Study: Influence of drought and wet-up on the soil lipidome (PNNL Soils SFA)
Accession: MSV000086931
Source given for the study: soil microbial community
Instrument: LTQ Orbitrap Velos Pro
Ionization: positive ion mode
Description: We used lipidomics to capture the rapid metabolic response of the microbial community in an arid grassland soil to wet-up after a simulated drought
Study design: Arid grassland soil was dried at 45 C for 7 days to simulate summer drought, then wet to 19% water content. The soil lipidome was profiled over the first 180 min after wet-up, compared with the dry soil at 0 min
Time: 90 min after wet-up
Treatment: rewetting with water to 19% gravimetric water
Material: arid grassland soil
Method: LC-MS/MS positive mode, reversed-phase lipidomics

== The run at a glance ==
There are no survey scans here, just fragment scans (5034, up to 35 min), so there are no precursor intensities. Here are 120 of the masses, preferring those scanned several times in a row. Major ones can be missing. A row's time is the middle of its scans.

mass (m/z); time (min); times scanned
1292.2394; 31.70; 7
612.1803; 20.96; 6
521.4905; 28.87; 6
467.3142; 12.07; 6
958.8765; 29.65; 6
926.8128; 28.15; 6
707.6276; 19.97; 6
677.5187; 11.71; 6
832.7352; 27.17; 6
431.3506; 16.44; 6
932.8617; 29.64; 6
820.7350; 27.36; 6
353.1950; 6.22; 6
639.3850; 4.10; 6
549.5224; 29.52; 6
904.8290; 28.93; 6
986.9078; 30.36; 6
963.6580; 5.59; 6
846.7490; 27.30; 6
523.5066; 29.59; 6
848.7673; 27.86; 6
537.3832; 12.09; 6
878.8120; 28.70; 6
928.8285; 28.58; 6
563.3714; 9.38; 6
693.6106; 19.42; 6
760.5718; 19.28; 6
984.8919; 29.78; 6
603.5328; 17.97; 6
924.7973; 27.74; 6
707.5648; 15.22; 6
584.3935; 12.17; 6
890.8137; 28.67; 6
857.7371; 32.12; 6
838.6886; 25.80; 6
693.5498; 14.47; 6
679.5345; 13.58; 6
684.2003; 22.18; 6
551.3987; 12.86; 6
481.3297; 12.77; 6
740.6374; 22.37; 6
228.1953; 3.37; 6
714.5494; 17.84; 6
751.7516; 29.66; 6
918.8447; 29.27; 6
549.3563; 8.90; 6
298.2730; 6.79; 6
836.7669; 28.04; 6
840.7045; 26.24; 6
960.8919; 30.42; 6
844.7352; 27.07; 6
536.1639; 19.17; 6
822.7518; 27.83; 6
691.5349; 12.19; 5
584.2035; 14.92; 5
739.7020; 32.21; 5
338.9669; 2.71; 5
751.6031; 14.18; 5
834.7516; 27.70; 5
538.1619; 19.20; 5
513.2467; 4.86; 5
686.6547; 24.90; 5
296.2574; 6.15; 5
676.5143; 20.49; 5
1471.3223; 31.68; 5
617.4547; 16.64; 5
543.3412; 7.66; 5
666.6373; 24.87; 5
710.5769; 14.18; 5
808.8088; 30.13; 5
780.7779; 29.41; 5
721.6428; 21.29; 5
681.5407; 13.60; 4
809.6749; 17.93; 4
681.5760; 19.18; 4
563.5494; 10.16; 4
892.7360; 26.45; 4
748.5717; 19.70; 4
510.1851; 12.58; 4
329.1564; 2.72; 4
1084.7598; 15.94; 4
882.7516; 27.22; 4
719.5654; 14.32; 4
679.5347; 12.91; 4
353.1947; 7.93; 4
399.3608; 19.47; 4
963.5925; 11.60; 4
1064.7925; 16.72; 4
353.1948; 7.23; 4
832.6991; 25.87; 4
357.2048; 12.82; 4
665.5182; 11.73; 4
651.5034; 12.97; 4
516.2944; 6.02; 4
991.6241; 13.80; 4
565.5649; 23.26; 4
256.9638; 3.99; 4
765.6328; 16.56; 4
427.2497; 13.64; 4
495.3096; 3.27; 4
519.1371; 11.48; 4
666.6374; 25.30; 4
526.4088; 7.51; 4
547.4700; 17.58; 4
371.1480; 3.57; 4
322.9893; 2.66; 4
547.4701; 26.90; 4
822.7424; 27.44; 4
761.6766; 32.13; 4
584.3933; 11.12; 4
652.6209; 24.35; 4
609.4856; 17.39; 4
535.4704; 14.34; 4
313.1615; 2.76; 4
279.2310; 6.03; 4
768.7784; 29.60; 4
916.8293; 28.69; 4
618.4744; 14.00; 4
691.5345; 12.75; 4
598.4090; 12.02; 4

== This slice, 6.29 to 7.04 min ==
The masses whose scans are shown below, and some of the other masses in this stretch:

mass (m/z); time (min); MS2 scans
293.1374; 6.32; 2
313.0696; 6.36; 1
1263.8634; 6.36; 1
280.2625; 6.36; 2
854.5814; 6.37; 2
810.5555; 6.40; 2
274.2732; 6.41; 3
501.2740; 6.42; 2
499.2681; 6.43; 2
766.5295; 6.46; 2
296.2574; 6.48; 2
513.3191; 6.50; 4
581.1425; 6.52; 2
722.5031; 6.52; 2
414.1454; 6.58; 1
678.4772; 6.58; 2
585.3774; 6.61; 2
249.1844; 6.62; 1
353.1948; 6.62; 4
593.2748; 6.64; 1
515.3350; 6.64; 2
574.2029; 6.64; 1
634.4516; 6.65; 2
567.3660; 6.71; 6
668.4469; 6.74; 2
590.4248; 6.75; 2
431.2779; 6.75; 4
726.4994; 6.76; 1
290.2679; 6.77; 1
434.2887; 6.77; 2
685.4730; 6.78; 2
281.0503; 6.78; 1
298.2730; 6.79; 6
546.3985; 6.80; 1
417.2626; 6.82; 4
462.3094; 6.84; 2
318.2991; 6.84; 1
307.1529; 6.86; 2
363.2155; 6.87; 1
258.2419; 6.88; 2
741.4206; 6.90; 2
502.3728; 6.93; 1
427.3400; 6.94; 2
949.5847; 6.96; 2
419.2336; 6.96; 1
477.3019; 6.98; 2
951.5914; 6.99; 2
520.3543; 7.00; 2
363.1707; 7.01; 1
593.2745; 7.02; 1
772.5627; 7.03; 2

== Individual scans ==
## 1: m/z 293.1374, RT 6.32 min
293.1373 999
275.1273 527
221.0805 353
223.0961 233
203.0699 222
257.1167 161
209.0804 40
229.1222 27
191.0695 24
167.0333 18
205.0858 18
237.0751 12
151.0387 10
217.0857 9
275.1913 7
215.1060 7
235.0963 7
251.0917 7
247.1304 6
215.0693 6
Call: Likely formula C16H20O5 ([M+H]+, ion C16H21O5+).
Peak assignments: 293.1373 precursor | 275.1273 C16H19O4+ loss of H2O | 257.1167 C16H17O3+ loss of 2 H2O | 229.1222 C15H17O2+ loss of CH2O2 + H2O | 223.0961 C12H15O4+ loss of C4H6O | 221.0805 C12H13O4+ loss of C4H8O | 209.0804 C11H13O4+ loss of C5H8O | 203.0699 C12H11O3+ loss of C4H10O2 | 191.0695 C11H11O3+

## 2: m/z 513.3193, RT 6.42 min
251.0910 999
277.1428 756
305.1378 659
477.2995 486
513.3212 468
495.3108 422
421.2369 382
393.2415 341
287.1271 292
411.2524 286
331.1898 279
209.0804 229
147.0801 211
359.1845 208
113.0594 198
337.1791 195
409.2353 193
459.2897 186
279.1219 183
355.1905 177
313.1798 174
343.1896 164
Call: Ion formula C31H45O6+; adduct and structure open.
Peak assignments: 513.3212 precursor | 495.3108 C31H43O5+ loss of H2O | 477.2995 C31H41O4+ loss of 2 H2O | 459.2897 C31H39O3+ loss of 3 H2O | 411.2524 C26H35O4+ | 409.2353 C26H33O4+ | 393.2415 C26H33O3+ | 359.1845 C21H27O5+ | 355.1905 C22H27O4+ | 343.1896 C21H27O4+ | 337.1791 C22H25O3+ | 331.1898 C20H27O4+ | 313.1798 C20H25O3+ | 305.1378 C17H21O5+ | 287.1271 C17H19O4+ | 279.1219 C15H19O5+ | 277.1428 C16H21O4+ | 251.0910 C13H15O5+ | 209.0804 C11H13O4+ | 147.0801 C10H11O+ | 113.0594 C6H9O2+

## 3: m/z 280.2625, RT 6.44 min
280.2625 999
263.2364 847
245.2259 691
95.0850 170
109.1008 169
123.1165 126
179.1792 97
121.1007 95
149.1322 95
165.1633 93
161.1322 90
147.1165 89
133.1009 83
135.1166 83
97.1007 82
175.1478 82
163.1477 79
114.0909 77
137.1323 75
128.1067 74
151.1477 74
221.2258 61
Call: Ion formula C18H34NO+; adduct and structure open.
Peak assignments: 280.2625 precursor | 263.2364 C18H31O+ loss of NH3 | 245.2259 C18H29+ loss of H2O + NH3 | 221.2258 C16H29+ loss of C2H5NO | 179.1792 C13H23+ | 165.1633 C12H21+ | 163.1477 C12H19+ | 151.1477 C11H19+ | 149.1322 C11H17+ | 147.1165 C11H15+ | 137.1323 C10H17+ | 135.1166 C10H15+ | 133.1009 C10H13+ | 128.1067 C7H14NO+ | 123.1165 C9H15+ | 121.1007 C9H13+ | 114.0909 C6H12NO+ | 109.1008 C8H13+ | 97.1007 C7H13+ | 95.0850 C7H11+

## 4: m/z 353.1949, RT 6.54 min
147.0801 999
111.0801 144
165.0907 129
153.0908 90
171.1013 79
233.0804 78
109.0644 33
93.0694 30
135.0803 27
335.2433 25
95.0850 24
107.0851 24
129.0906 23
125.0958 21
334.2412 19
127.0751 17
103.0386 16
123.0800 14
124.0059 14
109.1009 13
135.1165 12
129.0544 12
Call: Likely formula C19H28O6 ([M+H]+, ion C19H29O6+).
Peak assignments: 171.1013 C9H15O3+ | 165.0907 C10H13O2+ | 153.0908 C9H13O2+ | 147.0801 C10H11O+ | 111.0801 C7H11O+

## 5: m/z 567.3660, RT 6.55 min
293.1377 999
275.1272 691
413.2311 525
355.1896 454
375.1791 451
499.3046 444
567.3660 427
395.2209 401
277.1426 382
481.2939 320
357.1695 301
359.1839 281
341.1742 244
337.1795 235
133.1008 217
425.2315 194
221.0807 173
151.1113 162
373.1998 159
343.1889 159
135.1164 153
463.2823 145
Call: Ion formula C35H51O6+; adduct and structure open.
Peak assignments: 567.3660 precursor | 499.3046 C30H43O6+ loss of C5H8 | 481.2939 C30H41O5+ loss of C5H10O | 463.2823 C30H39O4+ | 425.2315 C26H33O5+ | 413.2311 C25H33O5+ | 395.2209 C25H31O4+ | 375.1791 C21H27O6+ | 373.1998 C22H29O5+ | 359.1839 C21H27O5+ | 357.1695 C21H25O5+ | 355.1896 C22H27O4+ | 343.1889 C21H27O4+ | 341.1742 C21H25O4+ | 337.1795 C22H25O3+ | 293.1377 C16H21O5+ | 277.1426 C16H21O4+ | 275.1272 C16H19O4+ | 221.0807 C12H13O4+ | 151.1113 C10H15O+ | 135.1164 C10H15+ | 133.1008 C10H13+

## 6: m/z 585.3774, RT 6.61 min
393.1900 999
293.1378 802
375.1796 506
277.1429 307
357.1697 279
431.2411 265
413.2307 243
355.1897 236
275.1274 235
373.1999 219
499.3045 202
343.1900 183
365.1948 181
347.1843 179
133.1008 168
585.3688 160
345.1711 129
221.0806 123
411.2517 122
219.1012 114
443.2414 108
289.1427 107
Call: Likely formula C35H52O7 ([M+H]+, ion C35H53O7+).
Peak assignments: 499.3045 C30H43O6+ loss of C5H10O | 443.2414 C26H35O6+ | 431.2411 C25H35O6+ | 413.2307 C25H33O5+ | 411.2517 C26H35O4+ | 393.1900 C21H29O7+ | 375.1796 C21H27O6+ | 373.1999 C22H29O5+ | 365.1948 C20H29O6+ | 357.1697 C21H25O5+ | 355.1897 C22H27O4+ | 347.1843 C20H27O5+ | 343.1900 C21H27O4+ | 293.1378 C16H21O5+ | 289.1427 C17H21O4+ | 277.1429 C16H21O4+ | 275.1274 C16H19O4+ | 221.0806 C12H13O4+ | 219.1012 C13H15O3+ | 133.1008 C10H13+

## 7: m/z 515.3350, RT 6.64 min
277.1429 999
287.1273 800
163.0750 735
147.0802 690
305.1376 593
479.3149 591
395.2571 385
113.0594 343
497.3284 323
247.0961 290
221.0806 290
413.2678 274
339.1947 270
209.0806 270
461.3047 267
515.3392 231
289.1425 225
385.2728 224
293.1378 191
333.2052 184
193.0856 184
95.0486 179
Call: Ion formula C31H47O6+; adduct and structure open.
Peak assignments: 515.3392 precursor | 479.3149 C31H43O4+ loss of 2 H2O | 461.3047 C31H41O3+ loss of 3 H2O | 413.2678 C26H37O4+ | 395.2571 C26H35O3+ | 385.2728 C25H37O3+ | 339.1947 C22H27O3+ | 333.2052 C20H29O4+ | 305.1376 C17H21O5+ | 293.1378 C16H21O5+ | 289.1425 C17H21O4+ | 287.1273 C17H19O4+ | 277.1429 C16H21O4+ | 247.0961 C14H15O4+ | 221.0806 C12H13O4+ | 209.0806 C11H13O4+ | 193.0856 C11H13O3+ | 163.0750 C10H11O2+ | 147.0802 C10H11O+ | 113.0594 C6H9O2+ | 95.0486 C6H7O+

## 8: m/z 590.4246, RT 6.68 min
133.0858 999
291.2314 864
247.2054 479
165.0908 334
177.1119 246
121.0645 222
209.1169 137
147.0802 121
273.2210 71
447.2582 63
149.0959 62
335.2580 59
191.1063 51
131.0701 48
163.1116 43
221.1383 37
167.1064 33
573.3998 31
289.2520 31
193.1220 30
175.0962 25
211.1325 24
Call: Tentatively CCCCCCCCCc1ccc(OCCOCCOCCOCCOCCOCCOCCOCCO)cc1 or a related isomer (C31H56O9, [M+NH4]+).
Peak assignments: 447.2582 C22H39O9+ | 291.2314 C19H31O2+ | 273.2210 C19H29O+ | 247.2054 C17H27O+ | 209.1169 C12H17O3+ | 191.1063 C12H15O2+ | 165.0908 C10H13O2+ | 163.1116 C11H15O+ | 149.0959 C10H13O+ | 147.0802 C10H11O+ | 131.0701 C6H11O3+ | 121.0645 C8H9O+
Possible structures for C31H56O9 [M+NH4]+ (probability): CCCCCCCCCc1ccc(OCCOCCOCCOCCOCCOCCOCCOCCO)cc1 (0.32) | CCCCCCC(C)(C)c1ccc(OCCOCCOCCOCCOCCOCCOCCOCCO)cc1 (0.06) | CCC(C)CCC(CC)c1ccc(OCCOCCOCCOCCOCCOCCOCCOCCO)cc1 (0.04) | CCCCC(CCCC)c1ccc(OCCOCCOCCOCCOCCOCCOCCOCCO)cc1 (0.04) | CCCCCC(C)(CC)c1ccc(OCCOCCOCCOCCOCCOCCOCCOCCO)cc1 (0.03) | none of these (0.51)

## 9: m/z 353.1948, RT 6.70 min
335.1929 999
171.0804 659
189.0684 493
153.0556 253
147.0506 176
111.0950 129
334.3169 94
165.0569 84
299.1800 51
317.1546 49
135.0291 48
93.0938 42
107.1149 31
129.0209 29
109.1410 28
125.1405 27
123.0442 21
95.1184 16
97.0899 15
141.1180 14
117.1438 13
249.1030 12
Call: Ion formula C19H29O6+; adduct and structure open. A better scan would help confirm this.

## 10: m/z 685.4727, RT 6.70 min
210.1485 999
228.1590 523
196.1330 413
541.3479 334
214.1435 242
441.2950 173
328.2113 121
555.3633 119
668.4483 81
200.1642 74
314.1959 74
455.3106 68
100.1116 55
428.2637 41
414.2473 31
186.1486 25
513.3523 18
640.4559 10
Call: Likely formula C35H61N3O9 ([M+NH4]+, ion C35H65N4O9+). Class: Peptidomimetics.
Peak assignments: 668.4483 C35H62N3O9+ loss of NH3 | 555.3633 C29H51N2O8+ | 541.3479 C28H49N2O8+ | 455.3106 C24H43N2O6+ | 441.2950 C23H41N2O6+ | 428.2637 C22H38NO7+ | 328.2113 C17H30NO5+ | 314.1959 C16H28NO5+ | 228.1590 C12H22NO3+ | 214.1435 C11H20NO3+ | 210.1485 C12H20NO2+ | 200.1642 C11H22NO2+ | 196.1330 C11H18NO2+ | 100.1116 C6H14N+
Possible structures for C35H61N3O9 [M+NH4]+ (probability): Enniatin A1, CCC(C)C1C(=O)OC(C(C)C)C(=O)N(C)C(C(C)CC)C(=O)OC(C(C)C)C(=O)N(C)C(C(C)C)C(=O)OC(C(C)C)C(=O)N1C (0.10) | CCC(C)C1C(=O)OC(C(C)C)C(=O)N(C)C(CC(C)C)C(=O)OC(C(C)C)C(=O)N(C)C(C(C)C)C(=O)OC(C(C)C)C(=O)N1C (0.03) | none of these (0.87)

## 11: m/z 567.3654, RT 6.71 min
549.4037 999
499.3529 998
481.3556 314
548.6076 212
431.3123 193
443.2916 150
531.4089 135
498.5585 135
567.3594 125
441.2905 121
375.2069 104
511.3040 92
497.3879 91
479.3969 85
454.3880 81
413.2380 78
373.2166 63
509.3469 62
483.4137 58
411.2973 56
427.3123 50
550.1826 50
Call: Ion formula C35H51O6+; adduct and structure open. A better scan would help confirm this. Much of the strong signal is not assigned to this ion.

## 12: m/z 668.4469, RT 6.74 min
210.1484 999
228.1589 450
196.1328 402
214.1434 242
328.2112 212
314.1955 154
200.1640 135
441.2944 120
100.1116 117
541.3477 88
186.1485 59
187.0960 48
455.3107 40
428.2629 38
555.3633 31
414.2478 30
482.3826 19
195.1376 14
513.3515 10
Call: Appears at about the same time as scan 10, and the two masses fit one molecule, C35H61N3O9, as [M+NH4]+ there and [M+H]+ here. So this ion is probably C35H62N3O9+.
Peak assignments: 541.3477 C28H49N2O8+ | 441.2944 C23H41N2O6+ | 328.2112 C17H30NO5+ | 314.1955 C16H28NO5+ | 228.1589 C12H22NO3+ | 214.1434 C11H20NO3+ | 210.1484 C12H20NO2+ | 200.1640 C11H22NO2+ | 196.1328 C11H18NO2+ | 187.0960 C9H15O4+ | 186.1485 C10H20NO2+ | 100.1116 C6H14N+

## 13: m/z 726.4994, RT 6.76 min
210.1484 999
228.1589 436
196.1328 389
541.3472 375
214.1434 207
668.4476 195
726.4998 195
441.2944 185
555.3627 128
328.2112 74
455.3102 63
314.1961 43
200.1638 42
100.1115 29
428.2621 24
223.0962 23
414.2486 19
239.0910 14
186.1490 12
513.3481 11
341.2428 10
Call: Ion formula probably C37H68N5O9+. This ion alone may not settle the call.
Peak assignments: 726.4998 precursor | 668.4476 C35H62N3O9+ loss of C2H6N2 | 555.3627 C29H51N2O8+ | 541.3472 C28H49N2O8+ | 455.3102 C24H43N2O6+ | 441.2944 C23H41N2O6+ | 228.1589 C12H22NO3+ | 214.1434 C11H20NO3+ | 210.1484 C12H20NO2+ | 200.1638 C11H22NO2+ | 196.1328 C11H18NO2+

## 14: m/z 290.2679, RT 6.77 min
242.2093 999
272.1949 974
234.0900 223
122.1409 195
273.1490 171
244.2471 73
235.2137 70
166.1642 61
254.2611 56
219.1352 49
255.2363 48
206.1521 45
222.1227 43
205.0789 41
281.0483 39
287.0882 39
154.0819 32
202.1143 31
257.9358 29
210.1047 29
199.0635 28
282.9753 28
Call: Ion formula probably C16H36NO3+. A better scan would help confirm this. Much of the strong signal is not assigned to this ion.

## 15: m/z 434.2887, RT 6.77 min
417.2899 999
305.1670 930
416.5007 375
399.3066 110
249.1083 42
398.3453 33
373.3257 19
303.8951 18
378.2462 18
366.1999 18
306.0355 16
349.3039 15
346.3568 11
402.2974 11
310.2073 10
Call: Ion formula probably C25H40NO5+. Much of the strong signal is not assigned to this ion.

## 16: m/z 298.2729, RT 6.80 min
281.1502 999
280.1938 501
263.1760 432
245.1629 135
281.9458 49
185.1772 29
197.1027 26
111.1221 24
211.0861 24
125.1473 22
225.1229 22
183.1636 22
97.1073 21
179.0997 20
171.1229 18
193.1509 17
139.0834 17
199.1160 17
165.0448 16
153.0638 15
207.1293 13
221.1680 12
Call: Ion formula C18H36NO2+; adduct and structure open. A better scan would help confirm this. Much of the strong signal is not assigned to this ion.

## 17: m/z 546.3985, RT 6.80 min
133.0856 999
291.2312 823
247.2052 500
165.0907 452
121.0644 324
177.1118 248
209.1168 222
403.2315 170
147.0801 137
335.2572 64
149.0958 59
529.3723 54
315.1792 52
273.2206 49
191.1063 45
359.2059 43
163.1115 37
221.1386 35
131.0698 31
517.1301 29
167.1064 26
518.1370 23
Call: Tentatively CCCCCCCCCc1ccc(OCCOCCOCCOCCOCCOCCOCCO)cc1 or a related isomer (C29H52O8, [M+NH4]+).
Peak assignments: 529.3723 C29H53O8+ loss of NH3 | 403.2315 C20H35O8+ | 359.2059 C18H31O7+ | 315.1792 C16H27O6+ | 291.2312 C19H31O2+ | 273.2206 C19H29O+ | 247.2052 C17H27O+ | 209.1168 C12H17O3+ | 191.1063 C12H15O2+ | 165.0907 C10H13O2+ | 149.0958 C10H13O+ | 147.0801 C10H11O+ | 121.0644 C8H9O+
Possible structures for C29H52O8 [M+NH4]+ (probability): CCCCCCCCCc1ccc(OCCOCCOCCOCCOCCOCCOCCO)cc1 (0.21) | CCCCCCC(C)(C)c1ccc(OCCOCCOCCOCCOCCOCCOCCO)cc1 (0.17) | none of these (0.62)

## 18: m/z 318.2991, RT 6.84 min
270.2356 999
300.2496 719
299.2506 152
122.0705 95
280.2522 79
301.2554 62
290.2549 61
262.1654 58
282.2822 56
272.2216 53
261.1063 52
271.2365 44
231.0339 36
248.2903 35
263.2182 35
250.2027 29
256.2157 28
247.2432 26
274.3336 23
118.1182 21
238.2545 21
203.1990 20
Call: Ion formula probably C18H40NO3+. Much of the strong signal is not assigned to this ion.

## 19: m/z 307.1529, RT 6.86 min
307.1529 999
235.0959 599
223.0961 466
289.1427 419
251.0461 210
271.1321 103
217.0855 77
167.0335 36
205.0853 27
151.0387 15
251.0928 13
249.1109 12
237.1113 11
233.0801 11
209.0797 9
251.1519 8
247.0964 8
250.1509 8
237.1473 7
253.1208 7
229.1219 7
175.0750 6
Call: Ion formula C17H23O5+; adduct and structure open.
Peak assignments: 307.1529 precursor | 289.1427 C17H21O4+ loss of H2O | 271.1321 C17H19O3+ loss of 2 H2O | 235.0959 C13H15O4+ loss of C4H8O | 223.0961 C12H15O4+ loss of C5H8O | 217.0855 C13H13O3+ loss of C4H10O2 | 205.0853 C12H13O3+ | 167.0335 C8H7O4+

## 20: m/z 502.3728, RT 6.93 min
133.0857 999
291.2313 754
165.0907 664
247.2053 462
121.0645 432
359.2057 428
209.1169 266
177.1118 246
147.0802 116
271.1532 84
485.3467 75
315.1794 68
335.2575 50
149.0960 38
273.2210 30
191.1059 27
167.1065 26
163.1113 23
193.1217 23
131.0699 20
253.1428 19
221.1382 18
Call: Tentatively CCCCCCCCCc1ccc(OCCOCCOCCOCCOCCOCCO)cc1 or a related isomer (C27H48O7, [M+NH4]+).
Peak assignments: 485.3467 C27H49O7+ loss of NH3 | 359.2057 C18H31O7+ | 315.1794 C16H27O6+ | 271.1532 C14H23O5+ | 247.2053 C17H27O+ | 209.1169 C12H17O3+ | 165.0907 C10H13O2+ | 147.0802 C10H11O+ | 121.0645 C8H9O+
Possible structures for C27H48O7 [M+NH4]+ (probability): CCCCCCCCCc1ccc(OCCOCCOCCOCCOCCOCCO)cc1 (0.37) | CCCCCCC(C)(C)c1ccc(OCCOCCOCCOCCOCCOCCO)cc1 (0.29) | CCC(C)CCC(CC)c1ccc(OCCOCCOCCOCCOCCOCCO)cc1 (0.04) | none of these (0.30)

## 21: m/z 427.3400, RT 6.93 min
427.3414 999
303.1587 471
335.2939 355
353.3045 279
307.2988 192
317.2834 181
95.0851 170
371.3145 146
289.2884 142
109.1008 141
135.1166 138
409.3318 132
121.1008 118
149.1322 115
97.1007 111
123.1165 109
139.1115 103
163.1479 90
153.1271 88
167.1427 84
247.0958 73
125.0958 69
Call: Ion formula probably C25H47O5+.
Peak assignments: 427.3414 precursor | 409.3318 C25H45O4+ loss of H2O | 371.3145 C22H43O4+ loss of C3H4O | 353.3045 C22H41O3+ loss of C3H6O2 | 335.2939 C22H39O2+ loss of C3H8O3 | 317.2834 C22H37O+ | 307.2988 C21H39O+ | 289.2884 C21H37+ | 167.1427 C11H19O+ | 163.1479 C12H19+ | 153.1271 C10H17O+ | 149.1322 C11H17+ | 139.1115 C9H15O+ | 135.1166 C10H15+ | 125.0958 C8H13O+ | 123.1165 C9H15+ | 121.1008 C9H13+ | 109.1008 C8H13+ | 97.1007 C7H13+ | 95.0851 C7H11+

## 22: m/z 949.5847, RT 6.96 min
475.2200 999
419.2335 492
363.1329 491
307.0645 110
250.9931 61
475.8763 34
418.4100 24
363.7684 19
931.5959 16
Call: Ion formula probably C56H87O8P2+. This ion alone may not settle the call.
Peak assignments: 419.2335 C24H36O4P+ | 307.0645 C15H17O3P2+

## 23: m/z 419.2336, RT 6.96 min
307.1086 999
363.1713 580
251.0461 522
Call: Tentatively CC(C)(C)c1ccc(OP(=O)(O)Oc2ccccc2C(C)(C)C)c(C(C)(C)C)c1 or a related isomer (C24H35O4P, [M+H]+).
Peak assignments: 363.1713 C20H28O4P+ loss of C4H8 | 307.1086 C16H20O4P+ | 251.0461 C12H12O4P+
Possible structures for C24H35O4P [M+H]+ (probability): CC(C)(C)c1ccc(OP(=O)(O)Oc2ccccc2C(C)(C)C)c(C(C)(C)C)c1 (0.22) | CC(C)(C)c1ccc(OP(=O)(O)Oc2ccc(C(C)(C)C)cc2C(C)(C)C)cc1 (in silico) (0.05) | none of these (0.73)

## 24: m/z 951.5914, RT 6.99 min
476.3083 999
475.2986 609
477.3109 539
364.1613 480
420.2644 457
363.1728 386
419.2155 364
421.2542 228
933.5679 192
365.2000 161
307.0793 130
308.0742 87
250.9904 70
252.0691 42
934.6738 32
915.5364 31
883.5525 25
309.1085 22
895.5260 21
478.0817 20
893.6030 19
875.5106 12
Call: Ion formula probably C56H87O8P2+. The selected precursor is its M+2 isotope peak.

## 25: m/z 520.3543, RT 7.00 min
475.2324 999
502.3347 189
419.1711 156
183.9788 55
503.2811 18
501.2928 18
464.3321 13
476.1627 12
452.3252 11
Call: Ion formula probably C30H51NO4P+. A better scan would help confirm this. Much of the strong signal is not assigned to this ion.

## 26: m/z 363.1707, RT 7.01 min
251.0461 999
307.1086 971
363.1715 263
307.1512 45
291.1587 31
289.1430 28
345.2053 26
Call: Ion formula probably C20H28O4P+. Class: Organic phosphoric acids and derivatives.
Peak assignments: 363.1715 precursor | 307.1086 C16H20O4P+ loss of C4H8 | 251.0461 C12H12O4P+
Possible structures for C20H27O4P [M+H]+ (probability): bis(4-tert-butylphenyl) hydrogen phosphate, CC(C)(C)c1ccc(OP(=O)(O)Oc2ccc(C(C)(C)C)cc2)cc1 (0.17) | dibutyl (4-phenylphenyl) phosphate, CCCCOP(=O)(OCCCC)Oc1ccc(-c2ccccc2)cc1 (0.06) | bis(2-tert-butylphenyl) hydrogen phosphate, CC(C)(C)c1ccccc1OP(=O)(O)Oc1ccccc1C(C)(C)C (0.03) | none of these (0.74)

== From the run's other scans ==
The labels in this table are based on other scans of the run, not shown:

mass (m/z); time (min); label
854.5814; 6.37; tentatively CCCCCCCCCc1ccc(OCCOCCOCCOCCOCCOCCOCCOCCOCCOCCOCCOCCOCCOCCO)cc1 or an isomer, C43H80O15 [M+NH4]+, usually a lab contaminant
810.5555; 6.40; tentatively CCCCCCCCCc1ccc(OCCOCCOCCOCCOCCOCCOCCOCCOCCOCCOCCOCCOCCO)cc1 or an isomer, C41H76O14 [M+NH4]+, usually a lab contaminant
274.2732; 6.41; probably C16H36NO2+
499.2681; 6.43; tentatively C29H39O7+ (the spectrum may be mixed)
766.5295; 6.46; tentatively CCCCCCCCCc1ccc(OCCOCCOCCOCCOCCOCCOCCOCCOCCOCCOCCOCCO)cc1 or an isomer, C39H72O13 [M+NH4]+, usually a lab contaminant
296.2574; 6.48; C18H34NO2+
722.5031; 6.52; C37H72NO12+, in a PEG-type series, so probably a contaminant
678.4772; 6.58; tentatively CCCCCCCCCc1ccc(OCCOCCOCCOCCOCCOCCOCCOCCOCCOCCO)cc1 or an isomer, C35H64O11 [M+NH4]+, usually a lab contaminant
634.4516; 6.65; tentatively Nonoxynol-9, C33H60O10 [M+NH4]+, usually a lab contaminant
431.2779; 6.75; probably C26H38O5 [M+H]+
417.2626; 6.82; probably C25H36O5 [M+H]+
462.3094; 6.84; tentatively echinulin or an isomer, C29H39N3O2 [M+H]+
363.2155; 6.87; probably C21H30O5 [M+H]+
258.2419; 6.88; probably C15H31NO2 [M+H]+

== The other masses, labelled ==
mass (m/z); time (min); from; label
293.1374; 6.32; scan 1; probably C16H20O5 [M+H]+
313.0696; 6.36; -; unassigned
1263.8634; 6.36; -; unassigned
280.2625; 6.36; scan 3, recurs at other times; C18H34NO+ (perhaps background, or a peak's tail)
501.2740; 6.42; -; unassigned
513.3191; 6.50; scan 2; C31H45O6+
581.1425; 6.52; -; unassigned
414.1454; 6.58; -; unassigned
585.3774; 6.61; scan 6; probably C35H52O7 [M+H]+
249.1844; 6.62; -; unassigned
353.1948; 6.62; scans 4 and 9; probably C19H28O6 [M+H]+
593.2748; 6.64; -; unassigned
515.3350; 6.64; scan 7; C31H47O6+
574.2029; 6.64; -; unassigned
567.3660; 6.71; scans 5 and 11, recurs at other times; C35H51O6+ (perhaps background, or a peak's tail)
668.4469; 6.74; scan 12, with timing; probably [M+H]+ of the molecule that gives 685.4730 (C35H61N3O9)
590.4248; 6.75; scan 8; tentatively CCCCCCCCCc1ccc(OCCOCCOCCOCCOCCOCCOCCOCCO)cc1 or an isomer, C31H56O9 [M+NH4]+, usually a lab contaminant
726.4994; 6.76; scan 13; tentatively C37H68N5O9+
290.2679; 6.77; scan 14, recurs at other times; tentatively C16H36NO3+ (the spectrum may be mixed) (perhaps background, or a peak's tail)
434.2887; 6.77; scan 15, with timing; probably [M+NH4]+ of the molecule that gives 417.2626 (C25H36O5)
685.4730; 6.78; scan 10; probably C35H61N3O9 [M+NH4]+
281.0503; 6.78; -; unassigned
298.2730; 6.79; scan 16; probably C18H36NO2+ (the spectrum may be mixed)
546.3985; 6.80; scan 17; tentatively CCCCCCCCCc1ccc(OCCOCCOCCOCCOCCOCCOCCO)cc1 or an isomer, C29H52O8 [M+NH4]+, usually a lab contaminant
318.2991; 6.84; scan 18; tentatively C18H40NO3+ (the spectrum may be mixed)
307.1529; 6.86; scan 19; C17H23O5+
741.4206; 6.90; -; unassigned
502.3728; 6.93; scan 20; tentatively CCCCCCCCCc1ccc(OCCOCCOCCOCCOCCOCCO)cc1 or an isomer, C27H48O7 [M+NH4]+, usually a lab contaminant
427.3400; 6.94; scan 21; tentatively C25H47O5+
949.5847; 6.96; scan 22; tentatively C56H87O8P2+
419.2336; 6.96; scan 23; tentatively CC(C)(C)c1ccc(OP(=O)(O)Oc2ccccc2C(C)(C)C)c(C(C)(C)C)c1 or an isomer, C24H35O4P [M+H]+, usually a lab contaminant
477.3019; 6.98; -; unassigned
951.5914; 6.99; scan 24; perhaps an isotope peak of C56H87O8P2+
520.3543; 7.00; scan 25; tentatively C30H51NO4P+ (the spectrum may be mixed)
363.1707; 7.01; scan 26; tentatively C20H28O4P+
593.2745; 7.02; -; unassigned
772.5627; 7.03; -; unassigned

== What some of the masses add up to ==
- At 6.78 min, 2 masses probably come from one molecule, C35H61N3O9: 685.4730 [M+NH4]+ and 668.4469 [M+H]+.
- At 6.82 min, 2 masses probably come from one molecule, C25H36O5: 417.2626 [M+H]+ and 434.2887 [M+NH4]+.